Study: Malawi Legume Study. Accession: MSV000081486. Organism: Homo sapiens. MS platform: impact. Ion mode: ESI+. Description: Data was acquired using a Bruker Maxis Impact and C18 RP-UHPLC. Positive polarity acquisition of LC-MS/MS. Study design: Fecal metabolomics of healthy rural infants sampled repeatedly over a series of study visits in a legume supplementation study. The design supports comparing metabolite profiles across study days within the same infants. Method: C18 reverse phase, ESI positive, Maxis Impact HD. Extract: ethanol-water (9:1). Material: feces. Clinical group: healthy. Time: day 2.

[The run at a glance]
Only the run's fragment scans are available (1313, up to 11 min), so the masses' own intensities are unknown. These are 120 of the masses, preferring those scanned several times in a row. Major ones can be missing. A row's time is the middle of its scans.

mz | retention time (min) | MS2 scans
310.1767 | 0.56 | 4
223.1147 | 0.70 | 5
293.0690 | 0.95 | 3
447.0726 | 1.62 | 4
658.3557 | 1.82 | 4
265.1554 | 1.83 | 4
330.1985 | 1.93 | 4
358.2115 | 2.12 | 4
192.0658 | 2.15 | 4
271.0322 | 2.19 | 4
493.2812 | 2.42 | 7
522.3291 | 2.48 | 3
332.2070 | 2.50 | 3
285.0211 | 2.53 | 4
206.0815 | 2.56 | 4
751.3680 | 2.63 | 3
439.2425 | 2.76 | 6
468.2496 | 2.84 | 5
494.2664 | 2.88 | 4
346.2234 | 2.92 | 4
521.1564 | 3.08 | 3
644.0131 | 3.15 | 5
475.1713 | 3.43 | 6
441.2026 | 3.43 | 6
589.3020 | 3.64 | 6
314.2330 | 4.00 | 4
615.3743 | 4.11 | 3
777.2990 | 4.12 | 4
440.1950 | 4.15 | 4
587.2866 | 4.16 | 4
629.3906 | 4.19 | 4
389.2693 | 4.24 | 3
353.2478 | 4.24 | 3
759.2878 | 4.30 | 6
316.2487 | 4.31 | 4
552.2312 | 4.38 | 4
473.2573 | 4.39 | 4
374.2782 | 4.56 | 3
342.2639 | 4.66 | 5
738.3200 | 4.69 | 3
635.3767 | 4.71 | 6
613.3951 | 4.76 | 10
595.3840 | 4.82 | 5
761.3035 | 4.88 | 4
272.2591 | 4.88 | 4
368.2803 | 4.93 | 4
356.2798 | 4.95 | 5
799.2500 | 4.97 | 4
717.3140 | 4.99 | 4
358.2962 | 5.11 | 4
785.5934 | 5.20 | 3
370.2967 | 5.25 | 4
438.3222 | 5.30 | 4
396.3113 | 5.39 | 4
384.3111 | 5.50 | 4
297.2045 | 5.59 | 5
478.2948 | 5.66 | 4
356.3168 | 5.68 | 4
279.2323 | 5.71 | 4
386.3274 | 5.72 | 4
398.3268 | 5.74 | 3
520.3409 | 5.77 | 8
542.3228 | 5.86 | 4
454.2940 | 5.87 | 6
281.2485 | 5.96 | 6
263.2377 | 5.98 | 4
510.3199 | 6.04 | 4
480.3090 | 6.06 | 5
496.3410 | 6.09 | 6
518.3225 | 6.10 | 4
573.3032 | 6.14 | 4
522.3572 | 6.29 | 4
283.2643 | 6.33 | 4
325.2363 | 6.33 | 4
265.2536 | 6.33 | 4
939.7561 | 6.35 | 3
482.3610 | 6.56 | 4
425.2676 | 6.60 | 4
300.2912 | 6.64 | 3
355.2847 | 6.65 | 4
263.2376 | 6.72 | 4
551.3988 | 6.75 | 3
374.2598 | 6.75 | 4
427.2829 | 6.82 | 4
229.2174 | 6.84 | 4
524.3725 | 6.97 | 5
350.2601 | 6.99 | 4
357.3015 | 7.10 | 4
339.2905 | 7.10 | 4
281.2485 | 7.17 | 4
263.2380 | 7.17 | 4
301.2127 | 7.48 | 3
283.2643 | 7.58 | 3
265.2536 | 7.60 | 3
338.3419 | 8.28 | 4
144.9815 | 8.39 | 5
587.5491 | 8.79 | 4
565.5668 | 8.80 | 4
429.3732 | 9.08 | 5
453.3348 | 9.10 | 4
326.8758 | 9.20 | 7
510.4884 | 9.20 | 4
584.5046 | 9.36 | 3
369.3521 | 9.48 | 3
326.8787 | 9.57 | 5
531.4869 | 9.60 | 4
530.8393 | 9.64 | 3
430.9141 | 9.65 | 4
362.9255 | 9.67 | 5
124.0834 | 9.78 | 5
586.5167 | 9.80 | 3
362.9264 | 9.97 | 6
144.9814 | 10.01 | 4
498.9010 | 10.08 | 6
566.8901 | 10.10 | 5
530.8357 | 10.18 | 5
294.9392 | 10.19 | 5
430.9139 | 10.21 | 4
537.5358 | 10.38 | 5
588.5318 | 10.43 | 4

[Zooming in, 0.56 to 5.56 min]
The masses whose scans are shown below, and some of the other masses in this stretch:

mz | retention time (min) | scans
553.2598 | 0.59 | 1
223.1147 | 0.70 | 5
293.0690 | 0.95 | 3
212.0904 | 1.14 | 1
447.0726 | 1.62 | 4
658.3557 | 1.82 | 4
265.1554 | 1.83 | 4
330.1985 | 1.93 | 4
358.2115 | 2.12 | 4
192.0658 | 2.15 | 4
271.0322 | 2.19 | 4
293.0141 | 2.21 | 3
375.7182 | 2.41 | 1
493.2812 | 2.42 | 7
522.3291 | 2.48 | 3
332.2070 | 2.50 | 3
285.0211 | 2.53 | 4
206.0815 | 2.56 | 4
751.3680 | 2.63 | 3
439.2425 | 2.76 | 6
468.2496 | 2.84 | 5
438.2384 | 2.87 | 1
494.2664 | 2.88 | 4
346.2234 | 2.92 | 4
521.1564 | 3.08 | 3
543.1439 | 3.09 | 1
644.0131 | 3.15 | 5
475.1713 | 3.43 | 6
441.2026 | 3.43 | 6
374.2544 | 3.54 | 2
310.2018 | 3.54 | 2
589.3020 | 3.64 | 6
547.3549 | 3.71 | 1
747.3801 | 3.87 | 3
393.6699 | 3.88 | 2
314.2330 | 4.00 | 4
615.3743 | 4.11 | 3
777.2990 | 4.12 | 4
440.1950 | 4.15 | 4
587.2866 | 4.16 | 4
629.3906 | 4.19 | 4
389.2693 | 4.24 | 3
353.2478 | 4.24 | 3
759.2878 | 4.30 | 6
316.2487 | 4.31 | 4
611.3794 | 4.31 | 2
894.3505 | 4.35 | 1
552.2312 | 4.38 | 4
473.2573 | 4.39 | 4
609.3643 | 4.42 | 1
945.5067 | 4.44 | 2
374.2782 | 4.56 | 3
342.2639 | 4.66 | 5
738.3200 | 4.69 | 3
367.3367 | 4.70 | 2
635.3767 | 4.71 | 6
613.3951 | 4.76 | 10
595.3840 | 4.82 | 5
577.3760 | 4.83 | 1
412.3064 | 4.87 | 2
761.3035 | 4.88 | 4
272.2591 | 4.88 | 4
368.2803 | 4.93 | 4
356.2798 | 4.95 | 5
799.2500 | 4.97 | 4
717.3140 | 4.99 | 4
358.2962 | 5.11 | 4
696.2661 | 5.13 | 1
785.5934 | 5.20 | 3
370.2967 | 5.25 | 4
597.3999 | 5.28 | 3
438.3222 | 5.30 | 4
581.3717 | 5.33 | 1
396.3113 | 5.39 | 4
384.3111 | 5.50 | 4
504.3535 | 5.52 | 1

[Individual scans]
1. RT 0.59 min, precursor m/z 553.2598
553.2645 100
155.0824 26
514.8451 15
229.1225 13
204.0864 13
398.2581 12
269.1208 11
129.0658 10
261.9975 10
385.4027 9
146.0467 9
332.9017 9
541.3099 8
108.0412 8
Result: Small ions: 129.0658 C5H9N2O2+.

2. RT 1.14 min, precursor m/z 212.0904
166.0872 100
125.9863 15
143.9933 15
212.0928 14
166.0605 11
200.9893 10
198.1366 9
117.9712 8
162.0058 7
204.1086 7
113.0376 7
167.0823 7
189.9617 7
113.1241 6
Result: Unassigned.

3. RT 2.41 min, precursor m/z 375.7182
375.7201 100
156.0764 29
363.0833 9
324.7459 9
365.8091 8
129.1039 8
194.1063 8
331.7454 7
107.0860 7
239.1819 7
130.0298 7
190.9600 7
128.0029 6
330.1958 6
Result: Small ions: 156.0764 C6H10N3O2+, 107.0860 C8H11+.

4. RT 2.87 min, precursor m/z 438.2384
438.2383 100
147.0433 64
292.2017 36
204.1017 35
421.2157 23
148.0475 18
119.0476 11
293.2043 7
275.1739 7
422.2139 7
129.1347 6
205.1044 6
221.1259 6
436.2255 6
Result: Composition C25H32N3O4+; not identified further. (p = 1.00).
Peaks: 438.2383 C25H32N3O4+ (precursor) | 292.2017 C16H26N3O2+ | 275.1739 C16H23N2O2+ | 204.1017 C12H14NO2+ | 147.0433 C9H7O2+ | 119.0476 C6H5N3+•

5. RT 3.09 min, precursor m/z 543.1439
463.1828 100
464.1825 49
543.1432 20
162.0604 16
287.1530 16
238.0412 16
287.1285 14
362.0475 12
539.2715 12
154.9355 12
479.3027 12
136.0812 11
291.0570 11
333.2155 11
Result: Tentative composition C24H28N2NaO9S+. This ion alone may not settle the call. (p = 0.62).
Peaks: 543.1432 C24H28N2NaO9S+ (precursor) | 463.1828 C24H28N2NaO6+ loss of SO3

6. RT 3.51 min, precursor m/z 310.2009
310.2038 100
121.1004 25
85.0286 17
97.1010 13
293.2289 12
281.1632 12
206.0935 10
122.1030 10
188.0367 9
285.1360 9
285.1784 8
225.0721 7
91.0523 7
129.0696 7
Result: Level 3: CAR 10:3 | C17H27NO4 | [M+H]+.
Peaks: 310.2038 C17H28NO4+ (precursor) | 281.1632 C15H23NO4+• | 206.0935 C12H14O3+• | 129.0696 C10H9+ | 121.1004 C9H13+ | 97.1010 C7H13+ | 85.0286 C4H5O2+

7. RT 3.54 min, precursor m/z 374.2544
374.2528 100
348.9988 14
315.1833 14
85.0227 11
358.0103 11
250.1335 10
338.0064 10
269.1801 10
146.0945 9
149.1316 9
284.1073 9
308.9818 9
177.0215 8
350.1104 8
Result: Tentative composition C19H36NO6+. This scan alone may not settle the call.

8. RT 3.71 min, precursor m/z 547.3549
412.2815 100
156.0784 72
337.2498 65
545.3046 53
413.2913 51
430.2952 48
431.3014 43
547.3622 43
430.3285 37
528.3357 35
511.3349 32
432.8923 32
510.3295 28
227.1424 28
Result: Neutral losses: 2 H2O to 511.3349.

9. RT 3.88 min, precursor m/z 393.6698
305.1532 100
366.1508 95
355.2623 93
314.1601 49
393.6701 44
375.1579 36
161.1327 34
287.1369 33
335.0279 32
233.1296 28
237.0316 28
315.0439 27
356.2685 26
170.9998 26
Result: Small ions: 161.1327 C12H17+.

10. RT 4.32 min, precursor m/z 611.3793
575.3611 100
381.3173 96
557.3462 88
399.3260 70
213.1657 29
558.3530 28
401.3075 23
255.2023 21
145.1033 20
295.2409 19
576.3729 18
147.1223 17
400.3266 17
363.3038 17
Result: Composition C33H55O10+; not identified further. (p = 0.94).
Peaks: 575.3611 C33H51O8+ loss of 2 H2O | 558.3530 C33H50O7+• | 557.3462 C33H49O7+ loss of 3 H2O | 401.3075 C26H41O3+ | 399.3260 C27H43O2+ | 381.3173 C27H41O+ | 295.2409 C22H31+

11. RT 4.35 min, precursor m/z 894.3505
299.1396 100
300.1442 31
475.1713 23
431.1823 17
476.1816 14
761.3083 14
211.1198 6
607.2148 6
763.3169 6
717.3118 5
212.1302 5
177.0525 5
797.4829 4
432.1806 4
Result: Ion C44H53N4O16+, likely [M+H]+ of C44H52N4O16; structure open. The selected precursor is its M+1 isotope peak. (p = 0.73)

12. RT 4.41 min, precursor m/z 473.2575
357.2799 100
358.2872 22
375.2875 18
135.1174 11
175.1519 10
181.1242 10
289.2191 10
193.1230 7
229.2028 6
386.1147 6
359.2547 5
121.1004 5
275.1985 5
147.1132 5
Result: [M+H]+ of C24H40O7S: Ursodeoxycholic acid 3-sulfate, CC(CCC(=O)O)C1CCC2C3C(O)CC4CC(OS(=O)(=O)O)CCC4(C)C3CCC12C, or an isomer much like it. (p = 0.92).
Peaks: 375.2875 C24H39O3+ loss of H2O4S | 357.2799 C21H41O2S+ | 289.2191 C16H33O2S+ | 193.1230 C12H17O2+ | 175.1519 C10H23S+ | 135.1174 C10H15+ | 121.1004 C9H13+
Chance of each structure for C24H40O7S [M+H]+: Ursodeoxycholic acid 3-sulfate, CC(CCC(=O)O)C1CCC2C3C(O)CC4CC(OS(=O)(=O)O)CCC4(C)C3CCC12C, p=18% | Chenodeoxycholic acid sulfate, CC(CCC(=O)O)C1CCC2C3C(OS(=O)(=O)O)CC4CC(O)CCC4(C)C3CCC12C, p=8% | deoxycholic acid 12-sulfate, CC(CCC(=O)O)C1CCC2C3CCC4CC(O)CCC4(C)C3CC(OS(=O)(=O)O)C12C, p=4% | something else, p=70%

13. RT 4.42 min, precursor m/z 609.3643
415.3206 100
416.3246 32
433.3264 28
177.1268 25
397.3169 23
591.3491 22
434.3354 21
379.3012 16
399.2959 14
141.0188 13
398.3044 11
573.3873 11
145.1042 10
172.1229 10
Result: Composition C33H53O10+; not identified further. (p = 0.94).
Peaks: 591.3491 C33H51O9+ loss of H2O | 415.3206 C27H43O3+ | 379.3012 C27H39O+ | 177.1268 C12H17O+ | 141.0188 C6H5O4+

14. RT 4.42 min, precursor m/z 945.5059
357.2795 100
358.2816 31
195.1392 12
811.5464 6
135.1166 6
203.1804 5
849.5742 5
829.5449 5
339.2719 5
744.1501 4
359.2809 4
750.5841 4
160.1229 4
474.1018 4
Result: Elutes with scan 12, and together they fit one molecule, C24H40O7S, as [M+H]+ there and [2M+H]+ here. So this ion is probably C48H81O14S2+.
Peaks: 849.5742 C48H81O12+ loss of O2S2 | 357.2795 C24H37O2+ | 339.2719 C21H39OS+ | 203.1804 C15H23+ | 195.1392 C12H19O2+ | 135.1166 C10H15+

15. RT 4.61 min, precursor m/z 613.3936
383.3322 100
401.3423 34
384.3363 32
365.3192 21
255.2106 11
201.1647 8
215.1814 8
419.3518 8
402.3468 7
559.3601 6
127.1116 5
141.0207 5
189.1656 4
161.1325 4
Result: [M+H]+ of C33H56O10; a weak lead is cholestane-3,7,12,25-tetrol-3-glucuronide, CC(CCCC(C)(C)O)C1CCC2C3C(O)CC4CC(OC5OC(C(=O)O)C(O)C(O)C5O)CCC4(C)C3CC(O)C12C or something close to it. (p = 0.51).
Peaks: 559.3601 C33H51O7+ loss of 3 H2O | 419.3518 C27H47O3+ | 401.3423 C27H45O2+ | 383.3322 C27H43O+ | 255.2106 C19H27+ | 201.1647 C15H21+ | 161.1325 C12H17+ | 127.1116 C8H15O+
Chance of each structure for C33H56O10 [M+H]+: cholestane-3,7,12,25-tetrol-3-glucuronide, CC(CCCC(C)(C)O)C1CCC2C3C(O)CC4CC(OC5OC(C(=O)O)C(O)C(O)C5O)CCC4(C)C3CC(O)C12C, p=20% | something else, p=80%

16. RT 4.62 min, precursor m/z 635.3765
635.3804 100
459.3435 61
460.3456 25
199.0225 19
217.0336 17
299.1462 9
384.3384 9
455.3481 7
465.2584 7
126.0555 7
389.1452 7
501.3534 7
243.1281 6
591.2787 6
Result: Comes out with scan 15, and the two masses fit one molecule, C33H56O10, as [M+H]+ there and [M+Na]+ here. The ion is then C33H56NaO10+.
Peaks: 635.3804 C33H56NaO10+ (precursor) | 501.3534 C29H50NaO5+ | 459.3435 C27H48NaO4+ | 455.3481 C28H48NaO3+ | 389.1452 C17H25O10+ | 299.1462 C13H24NaO6+ | 217.0336 C8H9O7+

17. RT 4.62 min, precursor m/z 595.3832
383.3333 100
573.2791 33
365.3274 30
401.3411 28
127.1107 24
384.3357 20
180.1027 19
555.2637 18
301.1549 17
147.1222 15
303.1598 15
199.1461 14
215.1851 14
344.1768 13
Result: Elutes with scan 15, and together they fit one molecule, C33H56O10, as [M+H]+ there and [M+H-H2O]+ here. That would make the ion C33H55O9+.

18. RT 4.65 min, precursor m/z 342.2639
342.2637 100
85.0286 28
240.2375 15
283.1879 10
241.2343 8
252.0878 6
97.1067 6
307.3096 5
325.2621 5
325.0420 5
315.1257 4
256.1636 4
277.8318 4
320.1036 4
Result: Tentative composition C19H36NO4+.

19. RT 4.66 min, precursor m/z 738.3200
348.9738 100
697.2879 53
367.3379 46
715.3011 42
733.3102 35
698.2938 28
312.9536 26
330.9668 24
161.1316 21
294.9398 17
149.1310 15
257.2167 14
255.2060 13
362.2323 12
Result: Tentative composition C32H52NO18+. (p = 0.53).
Peaks: 697.2879 C30H49O18+ loss of C2H3N | 367.3379 C27H43+ | 362.2323 C21H32NO4+ | 161.1316 C12H17+

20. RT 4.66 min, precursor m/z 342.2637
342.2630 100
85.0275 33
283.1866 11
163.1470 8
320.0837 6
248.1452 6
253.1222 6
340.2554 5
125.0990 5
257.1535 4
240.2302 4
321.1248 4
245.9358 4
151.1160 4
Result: Composition C19H36NO4+; not identified further.

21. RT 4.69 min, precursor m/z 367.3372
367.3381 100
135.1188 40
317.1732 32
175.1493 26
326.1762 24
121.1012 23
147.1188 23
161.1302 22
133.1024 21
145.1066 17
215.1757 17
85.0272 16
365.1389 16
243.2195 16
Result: Tentative composition C27H43+. This ion alone may not settle the call. Some main peaks are unassigned, so the spectrum may be mixed.

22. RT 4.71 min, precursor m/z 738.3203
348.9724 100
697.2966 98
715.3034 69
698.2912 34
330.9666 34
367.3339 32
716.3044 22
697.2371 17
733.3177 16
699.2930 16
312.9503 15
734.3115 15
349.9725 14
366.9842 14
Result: No annotation.

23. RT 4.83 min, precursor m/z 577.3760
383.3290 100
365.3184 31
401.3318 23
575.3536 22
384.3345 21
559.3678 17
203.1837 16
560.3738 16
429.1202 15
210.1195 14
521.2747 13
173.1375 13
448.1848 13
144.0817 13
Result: This mass peaks at the same time as that of scan 15, and together they fit one molecule, C33H56O10, as [M+H]+ there and [M+H-2H2O]+ here. So this ion is probably C33H53O8+.

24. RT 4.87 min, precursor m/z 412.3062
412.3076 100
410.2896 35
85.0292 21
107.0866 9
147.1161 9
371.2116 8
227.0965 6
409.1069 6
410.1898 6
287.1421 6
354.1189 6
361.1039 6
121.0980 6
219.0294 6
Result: Lipid: CAR 16:2;O (C23H41NO5, [M+H]+).
Peaks: 412.3076 C23H42NO5+ (precursor) | 147.1161 C11H15+ | 107.0866 C8H11+ | 85.0292 C4H5O2+

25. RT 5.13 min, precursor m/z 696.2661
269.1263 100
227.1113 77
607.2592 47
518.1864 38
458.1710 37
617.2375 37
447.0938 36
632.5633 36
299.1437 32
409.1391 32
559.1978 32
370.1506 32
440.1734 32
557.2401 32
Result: Formula candidates: C36H42NO13+ 0.10.

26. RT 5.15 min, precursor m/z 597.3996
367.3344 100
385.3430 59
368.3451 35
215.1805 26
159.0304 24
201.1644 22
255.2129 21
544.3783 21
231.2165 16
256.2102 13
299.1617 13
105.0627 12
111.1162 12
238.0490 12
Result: Ion C33H57O9+, likely [M+H]+ of C33H56O9; structure open. (p = 0.90). Class: Steroids and steroid derivatives. This scan alone may not settle the call.
Peaks: 544.3783 C33H52O6+• | 368.3451 C27H44+• | 367.3344 C27H43+ | 215.1805 C16H23+ | 201.1644 C15H21+ | 111.1162 C8H15+

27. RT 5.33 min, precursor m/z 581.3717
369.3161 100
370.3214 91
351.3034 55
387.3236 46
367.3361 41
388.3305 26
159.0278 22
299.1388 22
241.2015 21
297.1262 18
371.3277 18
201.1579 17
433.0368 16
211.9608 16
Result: Tentative composition C32H53O9+. (p = 0.80).
Peaks: 387.3236 C26H43O2+ | 370.3214 C26H42O+• | 369.3161 C26H41O+ | 367.3361 C27H43+ | 351.3034 C26H39+ | 297.1262 C22H17O+

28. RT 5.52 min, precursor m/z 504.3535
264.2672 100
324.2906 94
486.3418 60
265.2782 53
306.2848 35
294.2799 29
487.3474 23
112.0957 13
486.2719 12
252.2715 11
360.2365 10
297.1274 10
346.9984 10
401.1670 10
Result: Tentatively the lipid HexCer 20:1;O2 (C26H49NO8, [M+H]+). (p = 0.61).
Peaks: 486.3418 C26H48NO7+ loss of H2O | 360.2365 C18H34NO6+ | 324.2906 C20H38NO2+ | 294.2799 C19H36NO+ | 264.2672 C18H34N+

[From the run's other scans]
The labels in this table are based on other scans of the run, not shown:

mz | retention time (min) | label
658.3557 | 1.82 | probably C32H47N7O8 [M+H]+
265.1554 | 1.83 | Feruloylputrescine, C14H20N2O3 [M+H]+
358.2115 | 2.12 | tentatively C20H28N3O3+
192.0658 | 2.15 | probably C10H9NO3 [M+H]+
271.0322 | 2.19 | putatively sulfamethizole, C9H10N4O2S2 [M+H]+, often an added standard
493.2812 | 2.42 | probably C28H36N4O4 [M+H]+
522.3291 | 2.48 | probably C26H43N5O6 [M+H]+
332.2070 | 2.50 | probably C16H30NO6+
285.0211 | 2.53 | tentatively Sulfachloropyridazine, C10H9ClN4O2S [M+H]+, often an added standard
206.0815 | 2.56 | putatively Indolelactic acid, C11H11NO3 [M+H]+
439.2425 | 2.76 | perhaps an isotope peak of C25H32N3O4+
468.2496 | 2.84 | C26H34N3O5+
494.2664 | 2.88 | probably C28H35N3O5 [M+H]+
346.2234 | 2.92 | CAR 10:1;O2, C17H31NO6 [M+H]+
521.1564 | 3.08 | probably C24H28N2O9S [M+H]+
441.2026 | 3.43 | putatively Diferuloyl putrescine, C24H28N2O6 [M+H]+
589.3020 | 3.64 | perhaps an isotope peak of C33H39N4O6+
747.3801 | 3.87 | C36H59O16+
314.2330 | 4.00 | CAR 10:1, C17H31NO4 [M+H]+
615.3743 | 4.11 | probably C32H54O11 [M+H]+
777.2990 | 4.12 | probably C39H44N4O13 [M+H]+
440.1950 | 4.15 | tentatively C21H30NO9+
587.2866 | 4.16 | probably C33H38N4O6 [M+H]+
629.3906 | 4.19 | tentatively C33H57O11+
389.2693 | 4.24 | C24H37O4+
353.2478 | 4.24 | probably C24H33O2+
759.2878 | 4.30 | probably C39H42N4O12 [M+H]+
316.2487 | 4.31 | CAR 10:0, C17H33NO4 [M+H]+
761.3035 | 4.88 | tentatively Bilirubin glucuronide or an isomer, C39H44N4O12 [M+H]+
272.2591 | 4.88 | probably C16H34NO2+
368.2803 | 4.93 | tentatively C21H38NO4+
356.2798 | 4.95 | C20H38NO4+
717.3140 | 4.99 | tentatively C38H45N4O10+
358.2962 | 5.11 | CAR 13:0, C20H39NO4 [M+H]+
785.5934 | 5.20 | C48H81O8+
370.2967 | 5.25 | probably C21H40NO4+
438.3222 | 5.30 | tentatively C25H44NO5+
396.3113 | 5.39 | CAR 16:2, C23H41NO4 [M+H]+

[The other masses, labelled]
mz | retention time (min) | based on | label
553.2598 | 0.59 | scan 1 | no label
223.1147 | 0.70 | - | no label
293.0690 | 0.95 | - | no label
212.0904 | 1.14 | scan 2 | no label
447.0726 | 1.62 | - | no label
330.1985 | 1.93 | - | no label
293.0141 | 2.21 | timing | probably [M+Na]+ of the molecule that gives 271.0322 (putatively sulfamethizole), often an added standard
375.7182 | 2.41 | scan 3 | no label
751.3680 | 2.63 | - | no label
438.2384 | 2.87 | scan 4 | C25H32N3O4+
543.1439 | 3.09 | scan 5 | tentatively C24H28N2NaO9S+
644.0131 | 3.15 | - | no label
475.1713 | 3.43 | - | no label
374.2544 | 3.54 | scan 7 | tentatively C19H36NO6+
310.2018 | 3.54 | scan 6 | CAR 10:3, C17H27NO4 [M+H]+
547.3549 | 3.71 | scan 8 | no label
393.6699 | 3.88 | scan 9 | no label
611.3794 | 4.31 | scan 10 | C33H55O10+
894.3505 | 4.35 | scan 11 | perhaps an isotope peak of C44H53N4O16+
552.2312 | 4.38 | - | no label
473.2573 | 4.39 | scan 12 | Ursodeoxycholic acid 3-sulfate or an isomer, C24H40O7S [M+H]+
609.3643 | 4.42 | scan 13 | C33H53O10+
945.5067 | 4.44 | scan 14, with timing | probably [2M+H]+ of the molecule that gives 473.2573 (Ursodeoxycholic acid 3-sulfate or an isomer)
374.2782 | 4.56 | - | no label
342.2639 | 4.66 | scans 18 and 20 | tentatively C19H36NO4+
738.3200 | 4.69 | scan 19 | tentatively C32H52NO18+
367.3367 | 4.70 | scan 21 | tentatively C27H43+ (the spectrum may be mixed)
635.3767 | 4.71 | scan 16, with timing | probably [M+Na]+ of the molecule that gives 613.3951 (tentatively cholestane-3,7,12,25-tetrol-3-glucuronide or an isomer)
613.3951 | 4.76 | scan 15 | tentatively cholestane-3,7,12,25-tetrol-3-glucuronide or an isomer, C33H56O10 [M+H]+
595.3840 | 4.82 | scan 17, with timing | probably [M+H-H2O]+ of the molecule that gives 613.3951 (tentatively cholestane-3,7,12,25-tetrol-3-glucuronide or an isomer)
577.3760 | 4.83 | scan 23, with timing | probably [M+H-2H2O]+ of the molecule that gives 613.3951 (tentatively cholestane-3,7,12,25-tetrol-3-glucuronide or an isomer)
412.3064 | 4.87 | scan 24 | CAR 16:2;O, C23H41NO5 [M+H]+
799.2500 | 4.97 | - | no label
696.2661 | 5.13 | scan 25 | no label
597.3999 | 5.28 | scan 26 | probably C33H56O9 [M+H]+
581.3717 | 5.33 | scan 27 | tentatively C32H53O9+
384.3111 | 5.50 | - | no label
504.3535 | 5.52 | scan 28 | tentatively HexCer 20:1;O2, C26H49NO8 [M+H]+

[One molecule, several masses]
- At 2.19 min, 2 masses probably come from one molecule, putatively sulfamethizole (C9H10N4O2S2), often an added standard: 271.0322 [M+H]+ and 293.0141 [M+Na]+.
- At 4.39 min, 2 masses probably come from one molecule, Ursodeoxycholic acid 3-sulfate or an isomer (C24H40O7S): 473.2573 [M+H]+ and 945.5067 [2M+H]+.
- At 4.76 min, 4 masses probably come from one molecule, tentatively cholestane-3,7,12,25-tetrol-3-glucuronide or an isomer (C33H56O10): 613.3951 [M+H]+, 635.3767 [M+Na]+, 595.3840 [M+H-H2O]+ and 577.3760 [M+H-2H2O]+.